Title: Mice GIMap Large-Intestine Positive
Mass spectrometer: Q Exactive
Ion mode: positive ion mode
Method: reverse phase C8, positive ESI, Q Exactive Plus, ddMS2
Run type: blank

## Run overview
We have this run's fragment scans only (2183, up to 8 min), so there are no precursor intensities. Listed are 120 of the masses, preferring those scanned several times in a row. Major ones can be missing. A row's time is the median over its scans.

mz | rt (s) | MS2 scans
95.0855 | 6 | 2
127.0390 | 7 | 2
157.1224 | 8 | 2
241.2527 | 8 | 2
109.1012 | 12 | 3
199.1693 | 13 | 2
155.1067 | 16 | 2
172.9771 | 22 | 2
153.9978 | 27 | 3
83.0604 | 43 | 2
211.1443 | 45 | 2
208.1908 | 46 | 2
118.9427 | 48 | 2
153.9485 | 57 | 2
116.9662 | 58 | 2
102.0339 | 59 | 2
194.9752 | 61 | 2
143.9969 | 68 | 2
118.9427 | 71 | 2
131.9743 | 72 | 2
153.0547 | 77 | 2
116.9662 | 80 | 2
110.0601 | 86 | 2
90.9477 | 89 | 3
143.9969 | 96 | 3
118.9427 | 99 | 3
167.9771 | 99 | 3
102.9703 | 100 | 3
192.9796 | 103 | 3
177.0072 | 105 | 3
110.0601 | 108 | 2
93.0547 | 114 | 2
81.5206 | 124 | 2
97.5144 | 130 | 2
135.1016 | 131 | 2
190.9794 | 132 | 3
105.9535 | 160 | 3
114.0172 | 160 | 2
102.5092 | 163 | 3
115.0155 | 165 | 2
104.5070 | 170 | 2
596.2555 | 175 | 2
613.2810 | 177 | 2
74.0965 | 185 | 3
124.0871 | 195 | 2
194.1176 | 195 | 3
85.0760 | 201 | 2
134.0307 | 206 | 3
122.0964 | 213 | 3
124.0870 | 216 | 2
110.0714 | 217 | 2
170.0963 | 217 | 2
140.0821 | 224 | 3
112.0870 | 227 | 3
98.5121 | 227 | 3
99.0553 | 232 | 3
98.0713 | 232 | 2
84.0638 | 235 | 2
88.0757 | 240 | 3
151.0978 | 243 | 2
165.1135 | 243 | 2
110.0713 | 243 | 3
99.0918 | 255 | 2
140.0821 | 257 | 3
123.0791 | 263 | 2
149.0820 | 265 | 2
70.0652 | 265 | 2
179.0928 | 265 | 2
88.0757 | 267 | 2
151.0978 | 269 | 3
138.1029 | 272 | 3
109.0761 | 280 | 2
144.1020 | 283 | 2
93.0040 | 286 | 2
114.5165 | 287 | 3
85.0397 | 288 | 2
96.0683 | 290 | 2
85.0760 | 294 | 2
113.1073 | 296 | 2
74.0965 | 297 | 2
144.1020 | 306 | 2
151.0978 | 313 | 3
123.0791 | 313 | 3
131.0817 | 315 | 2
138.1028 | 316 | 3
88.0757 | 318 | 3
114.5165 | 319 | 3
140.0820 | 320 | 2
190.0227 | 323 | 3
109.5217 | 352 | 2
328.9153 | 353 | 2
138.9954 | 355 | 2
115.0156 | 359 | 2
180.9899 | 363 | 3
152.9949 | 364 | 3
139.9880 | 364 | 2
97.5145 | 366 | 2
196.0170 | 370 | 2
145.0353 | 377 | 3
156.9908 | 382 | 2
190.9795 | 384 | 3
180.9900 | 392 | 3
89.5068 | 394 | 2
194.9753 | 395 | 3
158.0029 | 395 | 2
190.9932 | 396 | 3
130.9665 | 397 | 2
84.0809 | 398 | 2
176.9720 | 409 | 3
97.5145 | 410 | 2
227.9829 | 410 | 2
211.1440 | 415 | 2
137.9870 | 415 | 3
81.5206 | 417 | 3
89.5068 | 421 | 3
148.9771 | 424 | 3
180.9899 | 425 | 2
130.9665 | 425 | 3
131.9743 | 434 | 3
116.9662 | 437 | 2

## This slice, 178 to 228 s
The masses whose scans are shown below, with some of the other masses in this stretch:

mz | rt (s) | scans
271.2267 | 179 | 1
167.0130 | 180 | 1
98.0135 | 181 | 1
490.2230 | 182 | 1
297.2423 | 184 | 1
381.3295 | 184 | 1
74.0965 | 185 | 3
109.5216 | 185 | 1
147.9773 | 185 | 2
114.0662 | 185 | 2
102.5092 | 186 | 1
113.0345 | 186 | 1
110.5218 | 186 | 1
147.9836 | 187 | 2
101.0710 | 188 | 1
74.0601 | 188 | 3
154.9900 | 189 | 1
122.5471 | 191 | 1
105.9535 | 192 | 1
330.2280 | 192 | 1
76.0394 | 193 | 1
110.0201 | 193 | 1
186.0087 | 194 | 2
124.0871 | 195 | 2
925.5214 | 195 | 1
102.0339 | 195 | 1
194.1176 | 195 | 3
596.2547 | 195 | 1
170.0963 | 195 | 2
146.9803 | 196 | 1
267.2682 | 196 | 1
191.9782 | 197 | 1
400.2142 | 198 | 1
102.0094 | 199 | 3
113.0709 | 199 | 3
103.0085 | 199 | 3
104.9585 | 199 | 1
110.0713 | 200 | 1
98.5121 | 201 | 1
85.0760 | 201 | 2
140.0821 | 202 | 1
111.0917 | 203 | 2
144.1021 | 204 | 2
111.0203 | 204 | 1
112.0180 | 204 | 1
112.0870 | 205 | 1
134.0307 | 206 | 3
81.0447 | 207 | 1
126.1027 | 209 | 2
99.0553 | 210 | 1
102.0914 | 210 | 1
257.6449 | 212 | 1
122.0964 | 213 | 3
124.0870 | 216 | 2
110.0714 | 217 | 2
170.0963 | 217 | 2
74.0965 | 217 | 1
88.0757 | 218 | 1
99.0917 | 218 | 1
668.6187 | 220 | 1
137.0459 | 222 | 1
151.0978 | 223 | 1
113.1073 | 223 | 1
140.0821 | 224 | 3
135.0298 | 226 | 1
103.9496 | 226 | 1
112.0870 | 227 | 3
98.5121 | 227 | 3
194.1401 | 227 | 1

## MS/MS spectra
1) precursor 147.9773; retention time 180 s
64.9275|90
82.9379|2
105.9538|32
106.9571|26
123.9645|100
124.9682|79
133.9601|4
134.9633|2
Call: Likely inorganic or metal-containing ion.

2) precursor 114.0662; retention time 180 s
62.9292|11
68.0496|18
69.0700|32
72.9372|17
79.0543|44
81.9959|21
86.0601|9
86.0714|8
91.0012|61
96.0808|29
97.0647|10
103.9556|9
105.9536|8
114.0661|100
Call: Ion formula C4H8N3O+; adduct and structure open. This scan alone may not settle the call.

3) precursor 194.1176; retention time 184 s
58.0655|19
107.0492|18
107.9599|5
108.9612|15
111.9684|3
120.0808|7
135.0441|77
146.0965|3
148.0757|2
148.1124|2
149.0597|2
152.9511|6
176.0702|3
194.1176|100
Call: Tentatively (4-carboxyphenyl)methyl-trimethylazanium, C[N+](C)(C)Cc1ccc(C(=O)O)cc1 (C11H16NO2, [M]+).
Possible structures for C11H16NO2 [M]+ (probability):
0.54 (4-carboxyphenyl)methyl-trimethylazanium, C[N+](C)(C)Cc1ccc(C(=O)O)cc1
0.06 (3-carboxyphenyl)methyl-trimethylazanium, C[N+](C)(C)Cc1cccc(C(=O)O)c1
0.40 other
Assigned peaks:
58.0655 C3H8N+
107.0492 C7H7O+ (C4H9NO lost)
120.0808 C8H10N+ (C3H6O2 lost)
135.0441 C8H7O2+ (C3H9N lost)
194.1176 C11H16NO2+ precursor

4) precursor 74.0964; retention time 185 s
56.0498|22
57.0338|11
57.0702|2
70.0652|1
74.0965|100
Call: Ion formula probably C4H12N+. May be an in-source fragment.

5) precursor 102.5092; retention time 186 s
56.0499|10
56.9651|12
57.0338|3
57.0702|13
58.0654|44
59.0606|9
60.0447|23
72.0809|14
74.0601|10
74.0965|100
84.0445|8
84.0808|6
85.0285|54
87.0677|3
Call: No confident formula. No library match.

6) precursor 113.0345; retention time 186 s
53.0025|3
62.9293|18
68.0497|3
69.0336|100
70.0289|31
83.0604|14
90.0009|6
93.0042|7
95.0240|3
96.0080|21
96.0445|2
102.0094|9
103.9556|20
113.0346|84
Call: Ion formula C4H5N2O2+; adduct and structure open.

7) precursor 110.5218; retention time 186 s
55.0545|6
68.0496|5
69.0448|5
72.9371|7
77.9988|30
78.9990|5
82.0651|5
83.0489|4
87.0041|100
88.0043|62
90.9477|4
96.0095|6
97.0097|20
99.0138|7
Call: No confident formula. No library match.

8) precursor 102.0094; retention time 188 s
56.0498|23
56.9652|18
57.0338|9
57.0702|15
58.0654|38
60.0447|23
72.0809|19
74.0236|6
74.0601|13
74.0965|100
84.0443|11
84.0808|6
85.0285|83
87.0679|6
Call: No confident formula. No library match.

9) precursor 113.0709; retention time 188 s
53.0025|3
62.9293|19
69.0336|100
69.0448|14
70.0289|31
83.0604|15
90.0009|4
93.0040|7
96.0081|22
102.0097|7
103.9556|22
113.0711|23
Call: C5H9N2O+; most likely C5H8N2O as [M+H]+. No structure assigned.
Possible structures for C5H8N2O [M+H]+ (probability):
0.14 2H-pyrimidin-1-ylmethanol, OCN1C=CC=NC1
0.03 1H-pyrazin-4-ylmethanol, OCN1C=CNC=C1
0.83 other
Assigned peaks:
69.0336 C4H5O+ (CH4N2 lost)
69.0448 C3H5N2+ (C2H4O lost)
70.0289 C3H4NO+ (C2H5N lost)
83.0604 C4H7N2+ (CH2O lost)
113.0711 C5H9N2O+ precursor

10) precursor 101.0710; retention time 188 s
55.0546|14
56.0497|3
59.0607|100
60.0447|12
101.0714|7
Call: C4H9N2O+; most likely C4H8N2O as [M+H]+. No structure assigned. Likely class: Carboxylic acids and derivatives.
Possible structures for C4H8N2O [M+H]+ (probability):
0.10 N-(1-aminoethylidene)acetamide, CC(=O)N=C(C)N
0.05 N-(methyliminomethyl)acetamide, CN=CNC(C)=O
0.85 other
Assigned peaks:
59.0607 C2H7N2+ (C2H2O lost)
60.0447 C2H6NO+ (C2H3N lost)
101.0714 C4H9N2O+ precursor

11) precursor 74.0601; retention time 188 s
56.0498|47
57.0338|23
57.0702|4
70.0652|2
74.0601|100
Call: Tentatively Aminoacetone, CC(=O)CN (C3H7NO, [M+H]+).
Possible structures for C3H7NO [M+H]+ (probability):
0.52 Aminoacetone, CC(=O)CN
0.48 other
Assigned peaks:
56.0498 C3H6N+ (H2O lost)
57.0338 C3H5O+ (NH3 lost)
74.0601 C3H8NO+ precursor

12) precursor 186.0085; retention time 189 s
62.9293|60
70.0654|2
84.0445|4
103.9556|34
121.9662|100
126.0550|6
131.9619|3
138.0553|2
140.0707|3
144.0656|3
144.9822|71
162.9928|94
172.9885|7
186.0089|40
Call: Likely inorganic or metal-containing ion.

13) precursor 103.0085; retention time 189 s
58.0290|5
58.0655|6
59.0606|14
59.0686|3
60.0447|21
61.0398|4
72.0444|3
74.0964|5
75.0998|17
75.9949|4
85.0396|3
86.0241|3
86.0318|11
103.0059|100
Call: By mass alone: 58.0290 C2H4NO+. No confident formula. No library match.

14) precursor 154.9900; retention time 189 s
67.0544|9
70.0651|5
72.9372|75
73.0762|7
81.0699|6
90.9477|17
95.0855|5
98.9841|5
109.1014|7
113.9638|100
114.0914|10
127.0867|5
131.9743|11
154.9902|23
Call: Reads as iron adduct ion (FeC4H7N2O+).

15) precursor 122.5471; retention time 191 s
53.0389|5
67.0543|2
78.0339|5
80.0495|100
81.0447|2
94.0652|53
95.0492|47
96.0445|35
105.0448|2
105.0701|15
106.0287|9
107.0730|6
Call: No confident formula. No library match.

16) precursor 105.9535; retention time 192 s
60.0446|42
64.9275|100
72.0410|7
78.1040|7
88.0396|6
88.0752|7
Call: No confident formula. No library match.

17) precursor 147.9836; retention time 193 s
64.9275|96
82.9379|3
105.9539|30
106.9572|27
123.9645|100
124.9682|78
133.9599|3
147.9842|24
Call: Likely inorganic or metal-containing ion.

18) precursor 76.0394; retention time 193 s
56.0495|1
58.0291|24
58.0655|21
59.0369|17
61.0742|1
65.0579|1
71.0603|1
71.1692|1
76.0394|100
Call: C2H6NO2+; most likely C2H5NO2 as [M+H]+. No structure assigned.
Possible structures for C2H5NO2 [M+H]+ (probability):
0.44 Glycine, NCC(=O)O
0.56 other
Assigned peaks:
58.0291 C2H4NO+ (H2O lost)
76.0394 C2H6NO2+ precursor

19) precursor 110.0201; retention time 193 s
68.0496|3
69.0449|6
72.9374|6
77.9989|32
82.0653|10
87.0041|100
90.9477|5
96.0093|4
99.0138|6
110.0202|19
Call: No confident formula. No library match.

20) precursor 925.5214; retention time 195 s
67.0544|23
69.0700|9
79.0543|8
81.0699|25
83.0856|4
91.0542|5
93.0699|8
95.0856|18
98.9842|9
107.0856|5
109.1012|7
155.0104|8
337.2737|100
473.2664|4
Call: Ion formula probably C45H83O15P2+.
Assigned peaks:
67.0544 C5H7+
69.0700 C5H9+
79.0543 C6H7+
81.0699 C6H9+
83.0856 C6H11+
91.0542 C7H7+
93.0699 C7H9+
95.0856 C7H11+
98.9842 H4O4P+
107.0856 C8H11+
109.1012 C8H13+
155.0104 C3H8O5P+
337.2737 C21H37O3+

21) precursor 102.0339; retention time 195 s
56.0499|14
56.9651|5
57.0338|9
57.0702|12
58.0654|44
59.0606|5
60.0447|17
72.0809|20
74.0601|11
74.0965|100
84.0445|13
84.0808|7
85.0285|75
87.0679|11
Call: No confident formula. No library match.

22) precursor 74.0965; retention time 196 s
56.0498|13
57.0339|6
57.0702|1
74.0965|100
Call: Ion formula probably C4H12N+. May be an in-source fragment.

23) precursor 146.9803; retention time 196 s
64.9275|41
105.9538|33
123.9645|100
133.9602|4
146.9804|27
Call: Likely inorganic or metal-containing ion.

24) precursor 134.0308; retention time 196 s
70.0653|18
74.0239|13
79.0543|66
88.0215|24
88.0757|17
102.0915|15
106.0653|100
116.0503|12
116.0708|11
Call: By mass alone: 74.0239 C2H4NO2+. No confident formula. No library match.

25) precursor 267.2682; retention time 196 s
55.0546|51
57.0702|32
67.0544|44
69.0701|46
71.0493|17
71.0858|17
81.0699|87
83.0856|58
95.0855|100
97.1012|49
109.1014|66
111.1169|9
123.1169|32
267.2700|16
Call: Ion formula C18H35O+; adduct and structure open. Likely class: Fatty Acyls.
Assigned peaks:
55.0546 C4H7+
57.0702 C4H9+
67.0544 C5H7+
69.0701 C5H9+
71.0493 C4H7O+
71.0858 C5H11+
81.0699 C6H9+
83.0856 C6H11+
95.0855 C7H11+
97.1012 C7H13+
109.1014 C8H13+
111.1169 C8H15+
123.1169 C9H15+
267.2700 C18H35O+ precursor

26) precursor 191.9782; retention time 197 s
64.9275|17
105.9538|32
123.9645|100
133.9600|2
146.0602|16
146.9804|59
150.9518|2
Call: Formula candidates: C5H6NO3S2+, score 0.78. If right, neutral C5H5NO3S2, [M+H]+. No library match.

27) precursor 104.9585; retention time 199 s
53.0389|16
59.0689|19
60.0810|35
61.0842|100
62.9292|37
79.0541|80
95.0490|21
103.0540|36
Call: No confident formula. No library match.

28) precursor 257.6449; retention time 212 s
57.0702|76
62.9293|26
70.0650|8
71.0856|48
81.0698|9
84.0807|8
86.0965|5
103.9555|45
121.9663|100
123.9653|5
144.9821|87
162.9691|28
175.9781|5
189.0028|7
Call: By mass alone: 57.0702 C4H9+. No confident formula. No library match.

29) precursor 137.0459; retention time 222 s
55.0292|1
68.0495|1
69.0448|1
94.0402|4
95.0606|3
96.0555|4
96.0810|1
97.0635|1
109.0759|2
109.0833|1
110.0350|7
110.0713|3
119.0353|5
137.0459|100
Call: Tentatively Hypoxanthine, Oc1ncnc2nc[nH]c12 (C5H4N4O, [M+H]+). Likely class: Imidazopyrimidines.
Possible structures for C5H4N4O [M+H]+ (probability):
0.66 Hypoxanthine, Oc1ncnc2nc[nH]c12
0.05 Allopurinol, Oc1ncnc2n[nH]cc12
0.29 other
Assigned peaks:
55.0292 C2H3N2+ (C3H2N2O lost)
69.0448 C3H5N2+ (C2N2O lost)
94.0402 C4H4N3+ (HNCO lost)
110.0350 C4H4N3O+ (HCN lost)
119.0353 C5H3N4+ (H2O lost)
137.0459 C5H5N4O+ precursor

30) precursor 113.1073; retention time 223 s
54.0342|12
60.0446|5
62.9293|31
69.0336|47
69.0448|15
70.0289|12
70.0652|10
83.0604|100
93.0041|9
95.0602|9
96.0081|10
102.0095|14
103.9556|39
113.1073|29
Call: C6H13N2+; most likely C6H12N2 as [M+H]+. No structure assigned.

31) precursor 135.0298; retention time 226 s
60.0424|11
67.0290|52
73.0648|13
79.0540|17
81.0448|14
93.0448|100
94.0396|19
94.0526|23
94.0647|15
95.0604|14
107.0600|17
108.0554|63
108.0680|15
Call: By mass alone: 67.0290 C3H3N2+. No confident formula. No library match.

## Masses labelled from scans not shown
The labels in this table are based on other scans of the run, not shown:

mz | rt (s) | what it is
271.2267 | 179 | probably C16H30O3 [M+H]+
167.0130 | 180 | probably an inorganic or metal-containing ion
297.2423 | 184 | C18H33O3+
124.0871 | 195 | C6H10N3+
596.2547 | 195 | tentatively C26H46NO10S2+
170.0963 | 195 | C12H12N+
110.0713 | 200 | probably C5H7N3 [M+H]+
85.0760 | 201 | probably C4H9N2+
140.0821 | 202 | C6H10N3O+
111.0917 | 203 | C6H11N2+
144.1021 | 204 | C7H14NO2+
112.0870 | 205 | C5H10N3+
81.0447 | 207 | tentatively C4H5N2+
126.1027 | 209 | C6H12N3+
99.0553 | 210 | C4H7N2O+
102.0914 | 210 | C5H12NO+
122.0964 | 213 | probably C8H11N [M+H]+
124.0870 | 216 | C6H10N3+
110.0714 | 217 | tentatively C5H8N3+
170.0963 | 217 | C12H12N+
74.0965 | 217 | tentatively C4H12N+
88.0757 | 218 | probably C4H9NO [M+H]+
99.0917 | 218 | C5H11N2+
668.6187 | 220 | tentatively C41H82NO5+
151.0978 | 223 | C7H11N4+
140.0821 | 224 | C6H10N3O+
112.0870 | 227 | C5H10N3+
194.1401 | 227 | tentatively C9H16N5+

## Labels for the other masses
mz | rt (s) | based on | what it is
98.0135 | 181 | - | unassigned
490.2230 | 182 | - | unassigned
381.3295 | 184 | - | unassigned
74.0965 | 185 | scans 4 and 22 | tentatively C4H12N+
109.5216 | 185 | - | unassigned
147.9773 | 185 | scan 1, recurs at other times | probably an inorganic or metal-containing ion (perhaps background, or a peak's tail)
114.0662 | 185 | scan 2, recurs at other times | probably C4H8N3O+ (perhaps background, or a peak's tail)
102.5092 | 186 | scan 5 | unassigned
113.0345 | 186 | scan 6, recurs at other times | probably C4H5N2O2+ (perhaps background, or a peak's tail)
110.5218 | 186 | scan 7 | unassigned
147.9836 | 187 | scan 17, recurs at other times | probably an inorganic or metal-containing ion (perhaps background, or a peak's tail)
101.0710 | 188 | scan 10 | probably C4H8N2O [M+H]+
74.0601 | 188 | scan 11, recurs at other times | tentatively Aminoacetone, C3H7NO [M+H]+ (perhaps background, or a peak's tail)
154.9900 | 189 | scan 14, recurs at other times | probably an iron adduct ion (perhaps background, or a peak's tail)
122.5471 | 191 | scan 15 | unassigned
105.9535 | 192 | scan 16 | unassigned
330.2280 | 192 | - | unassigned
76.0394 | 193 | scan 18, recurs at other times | probably C2H5NO2 [M+H]+ (perhaps background, or a peak's tail)
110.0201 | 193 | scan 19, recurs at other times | unassigned (perhaps background, or a peak's tail)
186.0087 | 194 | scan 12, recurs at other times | probably an inorganic or metal-containing ion (perhaps background, or a peak's tail)
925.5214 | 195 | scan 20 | tentatively C45H83O15P2+
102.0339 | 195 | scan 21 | unassigned
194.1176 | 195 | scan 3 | tentatively (4-carboxyphenyl)methyl-trimethylazanium, C11H16NO2 [M]+, usually a lab contaminant
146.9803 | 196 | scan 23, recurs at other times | probably an inorganic or metal-containing ion (perhaps background, or a peak's tail)
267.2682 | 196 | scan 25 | C18H35O+
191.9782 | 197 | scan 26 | unassigned
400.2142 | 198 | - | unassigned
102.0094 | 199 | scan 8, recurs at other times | unassigned (perhaps background, or a peak's tail)
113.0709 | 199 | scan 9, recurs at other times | probably C5H8N2O [M+H]+ (perhaps background, or a peak's tail)
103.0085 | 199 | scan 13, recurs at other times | unassigned (perhaps background, or a peak's tail)
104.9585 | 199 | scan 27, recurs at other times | unassigned (perhaps background, or a peak's tail)
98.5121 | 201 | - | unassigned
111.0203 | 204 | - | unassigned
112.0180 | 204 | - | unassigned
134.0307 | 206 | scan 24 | unassigned
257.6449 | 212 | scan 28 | unassigned
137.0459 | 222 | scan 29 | tentatively Hypoxanthine, C5H4N4O [M+H]+
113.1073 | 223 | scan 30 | probably C6H12N2 [M+H]+
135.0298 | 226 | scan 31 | unassigned
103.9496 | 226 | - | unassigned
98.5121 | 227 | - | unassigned